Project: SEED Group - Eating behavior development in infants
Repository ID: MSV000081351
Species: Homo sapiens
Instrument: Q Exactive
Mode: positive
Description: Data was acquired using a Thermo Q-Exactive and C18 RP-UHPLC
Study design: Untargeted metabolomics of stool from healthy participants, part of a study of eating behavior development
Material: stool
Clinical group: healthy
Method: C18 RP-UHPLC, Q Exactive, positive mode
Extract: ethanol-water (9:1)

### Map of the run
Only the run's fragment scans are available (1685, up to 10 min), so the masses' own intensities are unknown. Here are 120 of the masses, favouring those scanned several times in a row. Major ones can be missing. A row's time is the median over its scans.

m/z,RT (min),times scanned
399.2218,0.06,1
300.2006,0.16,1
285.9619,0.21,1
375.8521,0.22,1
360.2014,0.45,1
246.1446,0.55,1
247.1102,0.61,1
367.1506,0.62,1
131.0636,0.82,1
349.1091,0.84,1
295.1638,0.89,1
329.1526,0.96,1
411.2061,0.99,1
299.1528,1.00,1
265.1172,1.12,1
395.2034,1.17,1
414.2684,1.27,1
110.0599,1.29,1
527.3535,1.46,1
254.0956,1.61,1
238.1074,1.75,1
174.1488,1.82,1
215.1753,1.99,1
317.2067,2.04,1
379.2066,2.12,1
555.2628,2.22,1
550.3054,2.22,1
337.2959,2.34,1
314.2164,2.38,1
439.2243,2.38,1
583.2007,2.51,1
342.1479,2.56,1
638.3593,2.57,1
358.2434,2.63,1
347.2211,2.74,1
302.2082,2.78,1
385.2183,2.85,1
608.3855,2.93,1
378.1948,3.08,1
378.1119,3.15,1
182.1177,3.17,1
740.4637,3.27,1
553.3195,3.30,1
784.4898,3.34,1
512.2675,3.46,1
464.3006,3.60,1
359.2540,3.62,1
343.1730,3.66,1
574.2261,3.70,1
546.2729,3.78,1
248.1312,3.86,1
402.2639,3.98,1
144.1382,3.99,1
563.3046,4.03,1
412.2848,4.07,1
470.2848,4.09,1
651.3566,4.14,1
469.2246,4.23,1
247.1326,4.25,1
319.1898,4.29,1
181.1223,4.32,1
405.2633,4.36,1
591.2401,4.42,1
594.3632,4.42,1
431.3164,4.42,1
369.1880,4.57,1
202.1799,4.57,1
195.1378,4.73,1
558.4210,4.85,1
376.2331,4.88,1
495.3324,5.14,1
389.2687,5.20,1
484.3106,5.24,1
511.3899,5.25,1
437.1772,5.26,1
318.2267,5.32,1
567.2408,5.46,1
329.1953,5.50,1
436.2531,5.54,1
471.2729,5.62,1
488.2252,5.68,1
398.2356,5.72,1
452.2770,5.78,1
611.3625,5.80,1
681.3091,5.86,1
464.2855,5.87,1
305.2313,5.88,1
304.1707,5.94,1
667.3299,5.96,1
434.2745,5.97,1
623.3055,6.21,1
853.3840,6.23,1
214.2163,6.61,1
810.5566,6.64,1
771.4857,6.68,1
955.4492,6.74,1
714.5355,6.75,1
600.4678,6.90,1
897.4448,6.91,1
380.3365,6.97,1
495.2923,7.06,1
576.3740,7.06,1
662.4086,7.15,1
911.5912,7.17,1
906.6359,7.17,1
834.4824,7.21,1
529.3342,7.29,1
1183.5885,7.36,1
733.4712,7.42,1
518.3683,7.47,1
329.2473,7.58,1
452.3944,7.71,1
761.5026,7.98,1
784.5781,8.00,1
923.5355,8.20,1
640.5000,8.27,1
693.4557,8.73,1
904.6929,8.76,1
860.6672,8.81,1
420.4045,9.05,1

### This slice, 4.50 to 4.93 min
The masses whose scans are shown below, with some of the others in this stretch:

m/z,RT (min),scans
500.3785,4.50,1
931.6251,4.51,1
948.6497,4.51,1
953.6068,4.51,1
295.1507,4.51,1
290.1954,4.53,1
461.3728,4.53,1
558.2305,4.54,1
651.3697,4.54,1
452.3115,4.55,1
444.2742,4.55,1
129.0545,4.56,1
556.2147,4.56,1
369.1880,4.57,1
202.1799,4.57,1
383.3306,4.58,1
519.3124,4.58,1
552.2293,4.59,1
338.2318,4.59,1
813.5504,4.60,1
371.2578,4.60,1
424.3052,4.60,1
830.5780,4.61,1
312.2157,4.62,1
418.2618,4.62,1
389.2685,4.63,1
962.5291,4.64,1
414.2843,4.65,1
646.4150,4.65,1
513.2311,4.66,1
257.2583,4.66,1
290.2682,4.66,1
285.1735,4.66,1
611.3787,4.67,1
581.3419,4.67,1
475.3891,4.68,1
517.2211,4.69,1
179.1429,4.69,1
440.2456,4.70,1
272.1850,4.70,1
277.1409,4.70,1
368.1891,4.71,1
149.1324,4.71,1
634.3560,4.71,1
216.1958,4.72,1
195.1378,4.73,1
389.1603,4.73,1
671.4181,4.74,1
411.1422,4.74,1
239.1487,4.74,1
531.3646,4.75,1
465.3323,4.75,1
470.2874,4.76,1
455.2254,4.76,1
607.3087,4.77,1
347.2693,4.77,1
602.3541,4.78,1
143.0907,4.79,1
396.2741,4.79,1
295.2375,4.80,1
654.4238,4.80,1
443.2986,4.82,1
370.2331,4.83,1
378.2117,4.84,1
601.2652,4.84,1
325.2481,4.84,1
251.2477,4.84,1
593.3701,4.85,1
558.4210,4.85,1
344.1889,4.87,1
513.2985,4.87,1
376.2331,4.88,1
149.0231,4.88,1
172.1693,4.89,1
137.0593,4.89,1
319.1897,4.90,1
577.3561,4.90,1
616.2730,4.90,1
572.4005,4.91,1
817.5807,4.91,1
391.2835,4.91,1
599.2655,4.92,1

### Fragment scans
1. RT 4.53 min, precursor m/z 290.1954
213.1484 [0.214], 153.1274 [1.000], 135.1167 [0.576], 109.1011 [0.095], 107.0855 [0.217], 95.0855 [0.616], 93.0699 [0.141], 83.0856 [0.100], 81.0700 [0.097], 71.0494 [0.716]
Ion C14H28NO5+, likely [M+NH4]+ of C14H24O5; structure open. (p = 0.83).
Peak assignments:
  m/z 71.0494 C4H7O+
  m/z 81.0700 C6H9+
  m/z 83.0856 C6H11+
  m/z 93.0699 C7H9+
  m/z 95.0855 C7H11+ (C7H17NO5 lost)
  m/z 107.0855 C8H11+
  m/z 109.1011 C8H13+ (C6H15NO5 lost)
  m/z 135.1167 C10H15+
  m/z 153.1274 C10H17O+ (C4H11NO4 lost)
  m/z 213.1484 C12H21O3+ (C2H7NO2 lost)

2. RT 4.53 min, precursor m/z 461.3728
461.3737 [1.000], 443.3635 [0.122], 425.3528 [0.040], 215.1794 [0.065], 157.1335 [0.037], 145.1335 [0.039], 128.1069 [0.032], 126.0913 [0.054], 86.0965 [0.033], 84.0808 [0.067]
The ion is C28H49N2O3+. (p = 0.94).
Peak assignments:
  m/z 84.0808 C5H10N+
  m/z 86.0965 C5H12N+
  m/z 126.0913 C7H12NO+
  m/z 128.1069 C7H14NO+
  m/z 145.1335 C7H17N2O+
  m/z 157.1335 C8H17N2O+
  m/z 215.1794 C16H23+
  m/z 425.3528 C28H45N2O+ (2 H2O lost)
  m/z 443.3635 C28H47N2O2+ (H2O lost)
  m/z 461.3737 C28H49N2O3+ (precursor)
Chance of each structure for C28H48N2O3 [M+H]+:
  CC(=O)NCCCCCNC1CC2(C)C(CCC3C2CCC2(C)C(C(C)=O)CCC32)CC1O (in silico), p=0.12
  CC12CC(N3CCOCC3)C(O)CC1CCC1C2CCC2(C)C(O)C(N3CCCCC3)CC12, p=0.09
  CC(=O)NCCCCCNCC(=O)C1CCC2C3CCC4CC(O)CCC4(C)C3CCC12C (in silico), p=0.03
  none of these, p=0.76

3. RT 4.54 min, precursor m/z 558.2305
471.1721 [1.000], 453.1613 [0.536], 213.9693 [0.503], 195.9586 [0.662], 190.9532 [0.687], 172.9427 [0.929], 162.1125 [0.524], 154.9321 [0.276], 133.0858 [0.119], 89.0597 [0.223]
Small ions: 162.1125 C7H16NO3+, 89.0597 C4H9O2+. Formula: undetermined. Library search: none.

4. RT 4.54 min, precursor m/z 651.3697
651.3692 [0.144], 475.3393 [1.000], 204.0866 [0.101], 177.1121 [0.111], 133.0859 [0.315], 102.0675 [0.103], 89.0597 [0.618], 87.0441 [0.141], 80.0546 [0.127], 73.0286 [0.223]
Ion C33H56NaO11+, likely [M+Na]+ of C33H56O11; structure open. This ion alone may not settle the call. (p = 0.81).
Peak assignments:
  m/z 73.0286 C3H5O2+
  m/z 87.0441 C4H7O2+
  m/z 89.0597 C4H9O2+
  m/z 177.1121 C8H17O4+
  m/z 475.3393 C27H48NaO5+ (C6H8O6 lost)
  m/z 651.3692 C33H56NaO11+ (precursor)

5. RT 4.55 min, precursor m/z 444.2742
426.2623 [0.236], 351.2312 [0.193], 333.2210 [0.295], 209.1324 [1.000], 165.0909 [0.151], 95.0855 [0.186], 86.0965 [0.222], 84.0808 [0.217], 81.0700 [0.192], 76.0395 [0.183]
Ion formula probably C26H38NO5+. (p = 0.70).
Peak assignments:
  m/z 76.0395 C2H6NO2+
  m/z 81.0700 C6H9+
  m/z 84.0808 C5H10N+
  m/z 86.0965 C5H12N+
  m/z 95.0855 C7H11+
  m/z 165.0909 C10H13O2+
  m/z 209.1324 C16H17+
  m/z 333.2210 C24H29O+
  m/z 351.2312 C24H31O2+ (C2H7NO3 lost)
  m/z 426.2623 C26H36NO4+ (H2O lost)

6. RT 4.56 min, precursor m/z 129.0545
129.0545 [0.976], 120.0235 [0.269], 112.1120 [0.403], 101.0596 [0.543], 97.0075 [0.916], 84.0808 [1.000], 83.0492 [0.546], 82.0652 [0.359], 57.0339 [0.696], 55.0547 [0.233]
Neutral losses: CO to 101.0596, CH2O2 to 83.0492, C2H2O3 to 55.0547. Small ions: 101.0596 C5H9O2+, 83.0492 C5H7O+, 57.0339 C3H5O+, 55.0547 C4H7+. Formula: undetermined. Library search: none.

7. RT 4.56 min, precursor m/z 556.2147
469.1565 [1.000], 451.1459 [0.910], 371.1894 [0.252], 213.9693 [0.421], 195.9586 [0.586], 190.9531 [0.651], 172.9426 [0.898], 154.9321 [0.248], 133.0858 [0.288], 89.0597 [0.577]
Small ions: 89.0597 C4H9O2+. Formula: undetermined. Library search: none.

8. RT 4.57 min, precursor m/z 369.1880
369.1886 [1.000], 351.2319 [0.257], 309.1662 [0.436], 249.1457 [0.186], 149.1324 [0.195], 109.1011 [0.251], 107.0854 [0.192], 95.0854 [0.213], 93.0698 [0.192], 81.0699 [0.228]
Neutral losses: C2H4O2 to 309.1662. Small ions: 149.1324 C11H17+, 109.1011 C8H13+, 107.0854 C8H11+, 95.0854 C7H11+, 93.0698 C7H9+, 81.0699 C6H9+. Formula: undetermined. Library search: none.

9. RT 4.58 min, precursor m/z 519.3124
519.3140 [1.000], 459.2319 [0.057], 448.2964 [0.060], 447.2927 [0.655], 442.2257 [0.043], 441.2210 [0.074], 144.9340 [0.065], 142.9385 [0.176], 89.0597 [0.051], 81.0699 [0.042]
Ion C24H48NaO10+, likely [M+Na]+ of C24H48O10; structure open. A better scan would help confirm this. (p = 0.86).
Peak assignments:
  m/z 81.0699 C6H9+
  m/z 89.0597 C4H9O2+
  m/z 447.2927 C21H44NaO8+ (C3H4O2 lost)
  m/z 519.3140 C24H48NaO10+ (precursor)
Chance of each structure for C24H48O10 [M+Na]+:
  CCCCCCCOCCOCCOCCOCCOCCOCCOCCOCCC(=O)O, p=0.22
  CCCCCCCCCCCC(=O)OCC(O)COCC(O)COCC(O)COCC(O)CO, p=0.04
  CCCCCCC(OCC(O)CO)C(O)C(O)C(CCCCCCCC(=O)O)OCC(O)CO, p=0.03
  none of these, p=0.71

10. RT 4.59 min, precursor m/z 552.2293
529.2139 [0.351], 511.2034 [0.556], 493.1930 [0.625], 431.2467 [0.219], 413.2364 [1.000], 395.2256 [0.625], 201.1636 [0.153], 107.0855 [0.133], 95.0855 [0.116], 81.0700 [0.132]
Small ions: 107.0855 C8H11+, 95.0855 C7H11+, 81.0700 C6H9+. Ranked ion formulas (unconfirmed): C20H40N3NaO11P+ 0.17. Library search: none.

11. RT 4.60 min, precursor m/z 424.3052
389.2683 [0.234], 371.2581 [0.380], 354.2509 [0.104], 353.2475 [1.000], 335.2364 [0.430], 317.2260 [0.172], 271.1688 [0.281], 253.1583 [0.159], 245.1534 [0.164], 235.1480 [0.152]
[M+NH4]+ of C24H38O5; best candidate, uncertain: 7-Ketodeoxycholic acid, CC(CCC(=O)O)C1CCC2C3C(=O)CC4CC(O)CCC4(C)C3CC(O)C12C. (p = 0.67).
Peak assignments:
  m/z 335.2364 C24H31O+
  m/z 353.2475 C24H33O2+
  m/z 371.2581 C24H35O3+ (2 H2O + NH3 lost)
  m/z 389.2683 C24H37O4+ (H2O + NH3 lost)
Chance of each structure for C24H38O5 [M+NH4]+:
  7-Ketodeoxycholic acid, CC(CCC(=O)O)C1CCC2C3C(=O)CC4CC(O)CCC4(C)C3CC(O)C12C, p=0.67
  none of these, p=0.33

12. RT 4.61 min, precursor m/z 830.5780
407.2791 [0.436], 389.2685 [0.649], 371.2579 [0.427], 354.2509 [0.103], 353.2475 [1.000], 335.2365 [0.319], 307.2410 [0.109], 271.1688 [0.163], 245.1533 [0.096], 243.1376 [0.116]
Elutes with scan 11, and the two masses fit one molecule, C24H38O5, as [M+NH4]+ there and [2M+NH4]+ here. So this ion is probably C48H80NO10+.
Peak assignments:
  m/z 243.1376 C16H19O2+
  m/z 245.1533 C16H21O2+
  m/z 271.1688 C18H23O2+
  m/z 307.2410 C23H31+
  m/z 335.2365 C24H31O+
  m/z 353.2475 C24H33O2+
  m/z 371.2579 C24H35O3+
  m/z 389.2685 C24H37O4+
  m/z 407.2791 C24H39O5+

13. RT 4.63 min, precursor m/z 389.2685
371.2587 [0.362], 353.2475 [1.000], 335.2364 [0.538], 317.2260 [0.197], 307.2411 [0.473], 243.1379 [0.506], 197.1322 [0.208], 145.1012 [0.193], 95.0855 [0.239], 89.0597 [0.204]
Appears at about the same time as scan 11, and together they fit one molecule, C24H38O5, as [M+NH4]+ there and [M+H-H2O]+ here. Going by this scan only: [M+H-H2O]+ of C24H38O5, probably 3-alpha-7-beta-12-keto, CC(CCC(=O)O)C1CCC2C3C(O)CC4CC(O)CCC4(C)C3CC(=O)C12C. (p = 0.70). Likely class: Steroids and steroid derivatives.
Peak assignments:
  m/z 95.0855 C7H11+
  m/z 145.1012 C11H13+
  m/z 197.1322 C15H17+ (C9H20O4 lost)
  m/z 243.1379 C16H19O2+ (C8H18O2 lost)
  m/z 307.2411 C23H31+
  m/z 317.2260 C24H29+
  m/z 335.2364 C24H31O+ (3 H2O lost)
  m/z 353.2475 C24H33O2+ (2 H2O lost)
  m/z 371.2587 C24H35O3+ (H2O lost)
Chance of each structure:
  3-alpha-7-beta-12-keto, CC(CCC(=O)O)C1CCC2C3C(O)CC4CC(O)CCC4(C)C3CC(=O)C12C as [M+H-H2O]+, p=0.70
  3alpha-Hydroxy-12-oxo-5beta-chol-8(14)-en-24-oic Acid, CC(CCC(=O)O)C1CCC2=C3CCC4CC(O)CCC4(C)C3CC(=O)C21C as [M+H]+, p=0.09
  none of these, p=0.21

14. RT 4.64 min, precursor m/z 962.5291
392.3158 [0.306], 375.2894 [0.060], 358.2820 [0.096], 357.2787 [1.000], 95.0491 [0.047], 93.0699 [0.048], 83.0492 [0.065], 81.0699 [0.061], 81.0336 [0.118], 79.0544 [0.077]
Small ions: 83.0492 C5H7O+, 81.0699 C6H9+, 81.0336 C5H5O+, 79.0544 C6H7+. Formula: undetermined. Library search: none.

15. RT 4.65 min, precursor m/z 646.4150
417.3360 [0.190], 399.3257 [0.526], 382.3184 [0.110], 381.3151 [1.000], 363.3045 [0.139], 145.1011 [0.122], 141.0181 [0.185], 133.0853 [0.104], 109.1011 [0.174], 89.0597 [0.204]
Ion C33H60NO11+, likely [M+NH4]+ of C33H56O11; structure open.

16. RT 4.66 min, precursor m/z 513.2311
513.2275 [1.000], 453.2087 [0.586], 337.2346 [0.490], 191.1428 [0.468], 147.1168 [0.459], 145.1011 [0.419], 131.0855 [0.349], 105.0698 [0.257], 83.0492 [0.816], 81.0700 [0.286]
Neutral losses: C2H4O2 to 453.2087. Small ions: 147.1168 C11H15+, 145.1011 C11H13+, 131.0855 C10H11+, 105.0698 C8H9+, 83.0492 C5H7O+, 81.0700 C6H9+. Formula: undetermined. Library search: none.

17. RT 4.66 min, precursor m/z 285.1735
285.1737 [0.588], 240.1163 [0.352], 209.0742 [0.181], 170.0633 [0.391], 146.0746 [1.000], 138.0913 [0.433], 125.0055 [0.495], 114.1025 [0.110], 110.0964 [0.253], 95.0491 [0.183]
[M+H]+ of C13H24N4OS; a weak lead is CN=C(NC)NCCSCc1ccc(CN(C)C)o1 or something close to it. (p = 0.52). Likely class: Organonitrogen compounds.
Peak assignments:
  m/z 95.0491 C6H7O+ (C7H18N4S lost)
  m/z 110.0964 C7H12N+ (C6H13N3OS lost)
  m/z 114.1025 C5H12N3+ (C8H13NOS lost)
  m/z 125.0055 C6H5OS+ (C7H20N4 lost)
  m/z 138.0913 C8H12NO+ (C5H13N3S lost)
  m/z 146.0746 C5H12N3S+ (C8H13NO lost)
  m/z 170.0633 C8H12NOS+ (C5H13N3 lost)
  m/z 240.1163 C11H18N3OS+ (C2H7N lost)
  m/z 285.1737 C13H25N4OS+ (precursor)
Chance of each structure for C13H24N4OS [M+H]+:
  CN=C(NC)NCCSCc1ccc(CN(C)C)o1, p=0.42
  CNC(=CN)NCCSCc1ccc(CN(C)C)o1, p=0.03
  none of these, p=0.55

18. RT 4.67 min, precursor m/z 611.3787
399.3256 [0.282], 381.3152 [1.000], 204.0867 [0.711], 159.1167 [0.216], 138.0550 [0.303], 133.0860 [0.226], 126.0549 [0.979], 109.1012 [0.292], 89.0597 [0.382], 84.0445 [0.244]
Small ions: 159.1167 C12H15+, 138.0550 C7H8NO2+, 126.0549 C6H8NO2+, 109.1012 C8H13+, 89.0597 C4H9O2+, 84.0445 C4H6NO+. Formula: undetermined. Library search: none.

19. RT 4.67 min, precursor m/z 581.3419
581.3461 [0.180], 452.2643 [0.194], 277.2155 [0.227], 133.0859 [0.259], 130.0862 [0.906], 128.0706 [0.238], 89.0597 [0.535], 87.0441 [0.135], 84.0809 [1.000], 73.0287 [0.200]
Small ions: 130.0862 C6H12NO2+, 128.0706 C6H10NO2+, 89.0597 C4H9O2+, 87.0441 C4H7O2+, 84.0809 C5H10N+, 73.0287 C3H5O2+. Ranked ion formulas (unconfirmed): C30H49N2O9+ 0.41. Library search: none.

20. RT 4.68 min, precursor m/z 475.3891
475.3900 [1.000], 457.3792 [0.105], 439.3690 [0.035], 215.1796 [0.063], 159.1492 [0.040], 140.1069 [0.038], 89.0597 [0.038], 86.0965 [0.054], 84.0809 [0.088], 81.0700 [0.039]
Ion formula probably C29H51N2O3+. (p = 0.80).
Peak assignments:
  m/z 81.0700 C6H9+
  m/z 84.0809 C5H10N+
  m/z 86.0965 C5H12N+
  m/z 140.1069 C8H14NO+
  m/z 159.1492 C8H19N2O+
  m/z 215.1796 C16H23+
  m/z 439.3690 C29H47N2O+ (2 H2O lost)
  m/z 457.3792 C29H49N2O2+ (H2O lost)
  m/z 475.3900 C29H51N2O3+ (precursor)

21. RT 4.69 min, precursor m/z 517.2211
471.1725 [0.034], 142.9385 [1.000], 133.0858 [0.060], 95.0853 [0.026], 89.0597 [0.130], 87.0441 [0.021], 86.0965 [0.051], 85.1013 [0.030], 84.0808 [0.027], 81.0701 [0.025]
Small ions: 89.0597 C4H9O2+, 86.0965 C5H12N+. Formula: undetermined. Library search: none.

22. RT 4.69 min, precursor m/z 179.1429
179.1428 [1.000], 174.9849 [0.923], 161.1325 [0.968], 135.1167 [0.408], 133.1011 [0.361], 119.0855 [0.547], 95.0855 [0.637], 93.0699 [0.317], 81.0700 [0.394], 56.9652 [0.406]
Neutral losses: H2O to 161.1325. Small ions: 161.1325 C12H17+, 135.1167 C10H15+, 119.0855 C9H11+, 95.0855 C7H11+, 93.0699 C7H9+, 81.0700 C6H9+. Formula: undetermined. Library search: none.

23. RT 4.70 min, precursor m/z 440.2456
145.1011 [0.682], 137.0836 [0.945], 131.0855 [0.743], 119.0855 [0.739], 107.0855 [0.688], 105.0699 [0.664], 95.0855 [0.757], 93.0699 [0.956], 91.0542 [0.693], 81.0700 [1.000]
[M+H]+ of C23H37NO5S; a weak lead is LTE4, CCCCCC=CCC=CC=CC=CC(SCC(N)C(=O)O)C(O)CCCC(=O)O or something close to it. (p = 0.58).
Peak assignments:
  m/z 81.0700 C6H9+
  m/z 91.0542 C7H7+
  m/z 93.0699 C7H9+
  m/z 95.0855 C7H11+
  m/z 105.0699 C8H9+
  m/z 107.0855 C8H11+
  m/z 119.0855 C9H11+
  m/z 131.0855 C10H11+
  m/z 137.0836 C8H11NO+•
  m/z 145.1011 C11H13+

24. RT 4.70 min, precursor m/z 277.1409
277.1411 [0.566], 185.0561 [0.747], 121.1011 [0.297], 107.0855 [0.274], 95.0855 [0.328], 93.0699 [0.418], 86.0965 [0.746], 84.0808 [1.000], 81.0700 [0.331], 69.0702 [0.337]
Small ions: 121.1011 C9H13+, 107.0855 C8H11+, 95.0855 C7H11+, 93.0699 C7H9+, 86.0965 C5H12N+, 84.0808 C5H10N+, 81.0700 C6H9+, 69.0702 C5H9+. Formula: undetermined. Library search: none.

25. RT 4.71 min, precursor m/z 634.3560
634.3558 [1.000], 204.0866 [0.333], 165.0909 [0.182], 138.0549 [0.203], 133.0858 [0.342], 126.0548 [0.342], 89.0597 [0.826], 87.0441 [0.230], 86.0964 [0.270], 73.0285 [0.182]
Small ions: 138.0549 C7H8NO2+, 126.0548 C6H8NO2+, 89.0597 C4H9O2+, 87.0441 C4H7O2+, 86.0964 C5H12N+, 73.0285 C3H5O2+. Ranked ion formulas (unconfirmed): C34H52NO10+ 0.09; C32H53NNaO10+ 0.09. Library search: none.

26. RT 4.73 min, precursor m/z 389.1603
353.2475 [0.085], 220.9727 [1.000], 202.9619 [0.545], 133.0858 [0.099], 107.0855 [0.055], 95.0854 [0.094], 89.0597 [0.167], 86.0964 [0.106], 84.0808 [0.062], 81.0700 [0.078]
Small ions: 107.0855 C8H11+, 95.0854 C7H11+, 89.0597 C4H9O2+, 86.0964 C5H12N+, 84.0808 C5H10N+, 81.0700 C6H9+. Formula: undetermined. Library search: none.

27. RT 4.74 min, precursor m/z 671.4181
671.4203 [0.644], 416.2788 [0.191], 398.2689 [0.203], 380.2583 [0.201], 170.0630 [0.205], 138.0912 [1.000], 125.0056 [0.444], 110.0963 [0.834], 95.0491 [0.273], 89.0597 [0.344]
Small ions: 138.0912 C8H12NO+, 110.0963 C7H12N+, 95.0491 C6H7O+, 89.0597 C4H9O2+. Formula: undetermined. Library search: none.

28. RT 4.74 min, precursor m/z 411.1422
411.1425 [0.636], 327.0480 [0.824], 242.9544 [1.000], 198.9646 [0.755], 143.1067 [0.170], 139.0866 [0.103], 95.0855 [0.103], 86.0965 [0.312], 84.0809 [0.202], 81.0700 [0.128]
Ranked ion formulas (unconfirmed): C15H27N2O9S+ 0.53. If right, neutral C15H26N2O9S, [M+H]+. Under C15H27N2O9S+: assigned ions: 327.0480 C9H15N2O9S+, 242.9544 C3H3N2O9S+, 198.9646 C2H3N2O7S+, 143.1067 C8H15O2+, 139.0866 C7H11N2O+, 95.0855 C7H11+, 86.0965 C5H12N+, 84.0809 C5H10N+, 81.0700 C6H9+. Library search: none.

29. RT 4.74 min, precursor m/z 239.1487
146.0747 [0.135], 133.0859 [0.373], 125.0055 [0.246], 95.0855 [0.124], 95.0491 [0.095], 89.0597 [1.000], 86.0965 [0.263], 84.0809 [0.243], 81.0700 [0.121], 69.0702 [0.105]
Small ions: 89.0597 C4H9O2+, 86.0965 C5H12N+, 84.0809 C5H10N+, 69.0702 C5H9+. Formula: undetermined. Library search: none.

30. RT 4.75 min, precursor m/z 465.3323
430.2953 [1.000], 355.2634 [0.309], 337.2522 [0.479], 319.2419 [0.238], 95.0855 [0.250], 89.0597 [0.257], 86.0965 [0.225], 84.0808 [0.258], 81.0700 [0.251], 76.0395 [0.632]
Ion C26H45N2O5+, likely [M+NH4]+ of C26H41NO5; structure open. (p = 0.97). Likely class: Steroids and steroid derivatives.
Peak assignments:
  m/z 76.0395 C2H6NO2+
  m/z 81.0700 C6H9+
  m/z 84.0808 C5H10N+
  m/z 86.0965 C5H12N+
  m/z 95.0855 C7H11+
  m/z 319.2419 C24H31+
  m/z 337.2522 C24H33O+
  m/z 355.2634 C24H35O2+
  m/z 430.2953 C26H40NO4+ (H2O + NH3 lost)
Chance of each structure for C26H41NO5 [M+NH4]+:
  7-oxo-glycolithocholate, CC(CCC(=O)NCC(=O)O)C1CCC2C3C(=O)CC4CC(O)CCC4(C)C3CCC12C, p=0.47
  none of these, p=0.53

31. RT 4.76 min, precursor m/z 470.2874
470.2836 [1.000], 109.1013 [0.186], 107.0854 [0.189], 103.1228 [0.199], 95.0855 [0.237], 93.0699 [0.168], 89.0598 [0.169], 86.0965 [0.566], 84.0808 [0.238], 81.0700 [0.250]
Appears at about the same time as scan 30, and the two masses fit one molecule, C26H41NO5, as [M+NH4]+ there and [M+Na]+ here. Without that clue: Small ions: 109.1013 C8H13+, 107.0854 C8H11+, 103.1228 C5H15N2+, 95.0855 C7H11+, 93.0699 C7H9+, 89.0598 C4H9O2+, 86.0965 C5H12N+, 84.0808 C5H10N+, 81.0700 C6H9+. Formula: undetermined. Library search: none.

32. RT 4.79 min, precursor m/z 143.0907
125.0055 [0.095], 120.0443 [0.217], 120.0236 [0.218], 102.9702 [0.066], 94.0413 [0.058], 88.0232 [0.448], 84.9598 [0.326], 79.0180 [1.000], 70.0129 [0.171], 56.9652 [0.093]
Formula: undetermined. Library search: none.

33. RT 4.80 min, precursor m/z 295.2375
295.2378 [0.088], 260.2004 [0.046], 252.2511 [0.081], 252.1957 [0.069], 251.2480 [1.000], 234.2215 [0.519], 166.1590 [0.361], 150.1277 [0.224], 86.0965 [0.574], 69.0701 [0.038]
Ion formula probably C17H31N2O2+. (p = 0.53).
Peak assignments:
  m/z 86.0965 C5H12N+
  m/z 150.1277 C10H16N+ (C7H15NO2 lost)
  m/z 166.1590 C11H20N+ (C6H11NO2 lost)
  m/z 234.2215 C16H28N+ (CH3NO2 lost)
  m/z 251.2480 C16H31N2+ (CO2 lost)
  m/z 252.1957 C15H26NO2+ (C2H5N lost)
  m/z 260.2004 C17H26NO+ (H2O + NH3 lost)
  m/z 295.2378 C17H31N2O2+ (precursor)

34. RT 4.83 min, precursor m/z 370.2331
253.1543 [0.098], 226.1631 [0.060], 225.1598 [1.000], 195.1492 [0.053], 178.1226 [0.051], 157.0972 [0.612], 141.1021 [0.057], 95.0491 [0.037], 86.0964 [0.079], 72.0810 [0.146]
Ion formula probably C18H32N3O5+. (p = 0.80).
Peak assignments:
  m/z 72.0810 C4H10N+
  m/z 86.0964 C5H12N+
  m/z 141.1021 C7H13N2O+
  m/z 157.0972 C7H13N2O2+
  m/z 178.1226 C11H16NO+ (C7H16N2O4 lost)
  m/z 195.1492 C11H19N2O+ (C7H13NO4 lost)
  m/z 225.1598 C12H21N2O2+ (C6H11NO3 lost)
  m/z 253.1543 C13H21N2O3+ (C5H11NO2 lost)

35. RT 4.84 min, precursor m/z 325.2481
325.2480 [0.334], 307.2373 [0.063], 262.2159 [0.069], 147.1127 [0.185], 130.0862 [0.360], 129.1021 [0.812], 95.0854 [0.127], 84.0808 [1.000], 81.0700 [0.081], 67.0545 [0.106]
Ion C18H33N2O3+, likely [M+H]+ of C18H32N2O3; structure open. (p = 0.91).
Peak assignments:
  m/z 67.0545 C5H7+
  m/z 81.0700 C6H9+
  m/z 84.0808 C5H10N+
  m/z 95.0854 C7H11+
  m/z 129.1021 C6H13N2O+ (C12H20O2 lost)
  m/z 130.0862 C6H12NO2+ (C12H21NO lost)
  m/z 147.1127 C6H15N2O2+ (C12H18O lost)
  m/z 262.2159 C17H28NO+ (CH5NO2 lost)
  m/z 307.2373 C18H31N2O2+ (H2O lost)
  m/z 325.2480 C18H33N2O3+ (precursor)

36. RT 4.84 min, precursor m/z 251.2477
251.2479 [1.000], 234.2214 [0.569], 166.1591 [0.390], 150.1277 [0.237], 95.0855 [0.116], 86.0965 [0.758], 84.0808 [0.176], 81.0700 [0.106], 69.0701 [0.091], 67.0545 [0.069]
The ion is C16H31N2+. (p = 0.95).
Peak assignments:
  m/z 67.0545 C5H7+ (C11H24N2 lost)
  m/z 69.0701 C5H9+ (C11H22N2 lost)
  m/z 81.0700 C6H9+ (C10H22N2 lost)
  m/z 84.0808 C5H10N+ (C11H21N lost)
  m/z 86.0965 C5H12N+ (C11H19N lost)
  m/z 95.0855 C7H11+ (C9H20N2 lost)
  m/z 150.1277 C10H16N+ (C6H15N lost)
  m/z 166.1591 C11H20N+ (C5H11N lost)
  m/z 234.2214 C16H28N+ (NH3 lost)
  m/z 251.2479 C16H31N2+ (precursor)

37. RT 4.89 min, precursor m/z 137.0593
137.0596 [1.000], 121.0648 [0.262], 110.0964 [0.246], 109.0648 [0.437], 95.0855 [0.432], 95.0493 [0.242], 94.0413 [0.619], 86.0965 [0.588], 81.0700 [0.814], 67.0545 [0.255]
Neutral losses: CO to 109.0648, C2H2O to 95.0493. Small ions: 121.0648 C8H9O+, 109.0648 C7H9O+, 95.0493 C6H7O+, 86.0965 C5H12N+, 81.0700 C6H9+, 67.0545 C5H7+. Formula: undetermined. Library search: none.

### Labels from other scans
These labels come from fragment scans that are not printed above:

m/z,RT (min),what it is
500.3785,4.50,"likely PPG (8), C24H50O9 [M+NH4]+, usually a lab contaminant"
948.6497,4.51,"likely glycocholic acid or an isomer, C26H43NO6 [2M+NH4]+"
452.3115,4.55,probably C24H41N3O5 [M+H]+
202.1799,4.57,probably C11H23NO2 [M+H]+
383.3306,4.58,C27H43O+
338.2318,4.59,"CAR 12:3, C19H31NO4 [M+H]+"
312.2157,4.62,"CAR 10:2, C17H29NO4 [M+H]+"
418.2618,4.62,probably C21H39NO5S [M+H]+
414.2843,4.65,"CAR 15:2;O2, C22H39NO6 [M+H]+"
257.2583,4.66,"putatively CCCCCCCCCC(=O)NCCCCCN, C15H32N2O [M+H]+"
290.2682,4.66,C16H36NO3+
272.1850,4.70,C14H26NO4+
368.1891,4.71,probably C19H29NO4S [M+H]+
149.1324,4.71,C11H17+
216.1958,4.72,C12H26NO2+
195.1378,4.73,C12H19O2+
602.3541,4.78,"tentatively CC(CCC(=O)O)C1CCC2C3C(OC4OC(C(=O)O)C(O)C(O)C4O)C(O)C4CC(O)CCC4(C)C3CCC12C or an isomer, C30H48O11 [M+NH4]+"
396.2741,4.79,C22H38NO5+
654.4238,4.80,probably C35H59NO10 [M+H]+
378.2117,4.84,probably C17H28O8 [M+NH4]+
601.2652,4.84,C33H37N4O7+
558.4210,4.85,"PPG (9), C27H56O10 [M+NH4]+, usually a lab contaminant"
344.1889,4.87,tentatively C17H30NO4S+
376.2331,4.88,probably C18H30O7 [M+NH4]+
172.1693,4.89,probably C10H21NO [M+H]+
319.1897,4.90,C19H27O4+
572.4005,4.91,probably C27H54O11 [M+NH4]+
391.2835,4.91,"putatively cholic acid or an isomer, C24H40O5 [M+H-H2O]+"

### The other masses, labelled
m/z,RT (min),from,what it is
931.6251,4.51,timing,probably [2M+H]+ of the molecule that gives 948.6497 (likely glycocholic acid or an isomer)
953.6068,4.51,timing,probably [2M+Na]+ of the molecule that gives 948.6497 (likely glycocholic acid or an isomer)
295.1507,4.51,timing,probably [M+Na]+ of the molecule that gives 290.1954 (C14H24O5)
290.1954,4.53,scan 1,probably C14H24O5 [M+NH4]+
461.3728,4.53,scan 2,C28H49N2O3+
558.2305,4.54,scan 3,no label
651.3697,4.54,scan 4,probably C33H56O11 [M+Na]+
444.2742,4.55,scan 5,tentatively C26H38NO5+
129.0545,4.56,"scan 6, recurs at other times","no label (perhaps background, or a peak's tail)"
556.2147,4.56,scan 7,no label
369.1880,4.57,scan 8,no label
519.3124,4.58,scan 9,probably C24H48O10 [M+Na]+
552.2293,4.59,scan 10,no label
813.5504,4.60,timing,probably [2M+H]+ of the molecule that gives 389.2685 (likely 3-alpha-7-beta-12-keto)
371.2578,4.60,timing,probably [M+H-2H2O]+ of the molecule that gives 389.2685 (likely 3-alpha-7-beta-12-keto)
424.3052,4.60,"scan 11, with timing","tentatively 7-Ketodeoxycholic acid, C24H38O5 [M+NH4]+, though it may just be [M+NH4]+ of the molecule that gives 389.2685 (likely 3-alpha-7-beta-12-keto)"
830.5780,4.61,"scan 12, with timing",probably [2M+NH4]+ of the molecule that gives 389.2685 (likely 3-alpha-7-beta-12-keto)
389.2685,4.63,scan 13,"likely 3-alpha-7-beta-12-keto, C24H38O5 [M+H-H2O]+"
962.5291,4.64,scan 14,no label
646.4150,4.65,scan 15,probably C33H56O11 [M+NH4]+
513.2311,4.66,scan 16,no label
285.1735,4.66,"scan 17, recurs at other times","tentatively CN=C(NC)NCCSCc1ccc(CN(C)C)o1 or an isomer, C13H24N4OS [M+H]+ (perhaps background, or a peak's tail)"
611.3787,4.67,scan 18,no label
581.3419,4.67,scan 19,no label
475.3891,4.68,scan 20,tentatively C29H51N2O3+
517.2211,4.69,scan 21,no label
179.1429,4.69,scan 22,no label
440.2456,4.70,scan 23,"tentatively LTE4 or an isomer, C23H37NO5S [M+H]+"
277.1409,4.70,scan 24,no label
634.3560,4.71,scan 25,no label
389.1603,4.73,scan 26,no label
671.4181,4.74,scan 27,no label
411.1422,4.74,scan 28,no label
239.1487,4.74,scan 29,no label
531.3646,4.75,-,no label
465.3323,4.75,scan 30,probably C26H41NO5 [M+NH4]+
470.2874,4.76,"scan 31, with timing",probably [M+Na]+ of the molecule that gives 465.3323 (C26H41NO5)
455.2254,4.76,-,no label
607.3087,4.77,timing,probably [M+Na]+ of the molecule that gives 602.3541 (C30H48O11)
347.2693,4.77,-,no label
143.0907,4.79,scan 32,no label
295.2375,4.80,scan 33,tentatively C17H31N2O2+
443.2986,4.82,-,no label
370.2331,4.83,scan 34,tentatively C18H32N3O5+
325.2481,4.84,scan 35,probably C18H32N2O3 [M+H]+
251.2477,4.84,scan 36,C16H31N2+
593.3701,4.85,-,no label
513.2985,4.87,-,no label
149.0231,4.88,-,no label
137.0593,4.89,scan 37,no label
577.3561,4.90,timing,probably [M+Na]+ of the molecule that gives 572.4005 (C27H54O11)
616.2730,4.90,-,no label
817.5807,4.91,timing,probably [2M+H]+ of the molecule that gives 391.2835 (putatively cholic acid or an isomer)
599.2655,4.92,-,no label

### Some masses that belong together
- At 4.51 min, 3 masses probably come from one molecule, likely glycocholic acid or an isomer (C26H43NO6): 948.6497 [2M+NH4]+, 931.6251 [2M+H]+ and 953.6068 [2M+Na]+.
- At 4.53 min, 2 masses probably come from one molecule, C14H24O5: 290.1954 [M+NH4]+ and 295.1507 [M+Na]+.
- At 4.63 min, 4 masses probably come from one molecule, likely 3-alpha-7-beta-12-keto (C24H38O5): 389.2685 [M+H-H2O]+, 371.2578 [M+H-2H2O]+, 813.5504 [2M+H]+ and 830.5780 [2M+NH4]+.
- At 4.75 min, 2 masses probably come from one molecule, C26H41NO5: 465.3323 [M+NH4]+ and 470.2874 [M+Na]+.
- At 4.78 min, 2 masses probably come from one molecule, tentatively CC(CCC(=O)O)C1CCC2C3C(OC4OC(C(=O)O)C(O)C(O)C4O)C(O)C4CC(O)CCC4(C)C3CCC12C or an isomer (C30H48O11): 602.3541 [M+NH4]+ and 607.3087 [M+Na]+.
- At 4.91 min, 2 masses probably come from one molecule, C27H54O11: 572.4005 [M+NH4]+ and 577.3561 [M+Na]+.
- At 4.91 min, 2 masses probably come from one molecule, putatively cholic acid or an isomer (C24H40O5): 391.2835 [M+H-H2O]+ and 817.5807 [2M+H]+.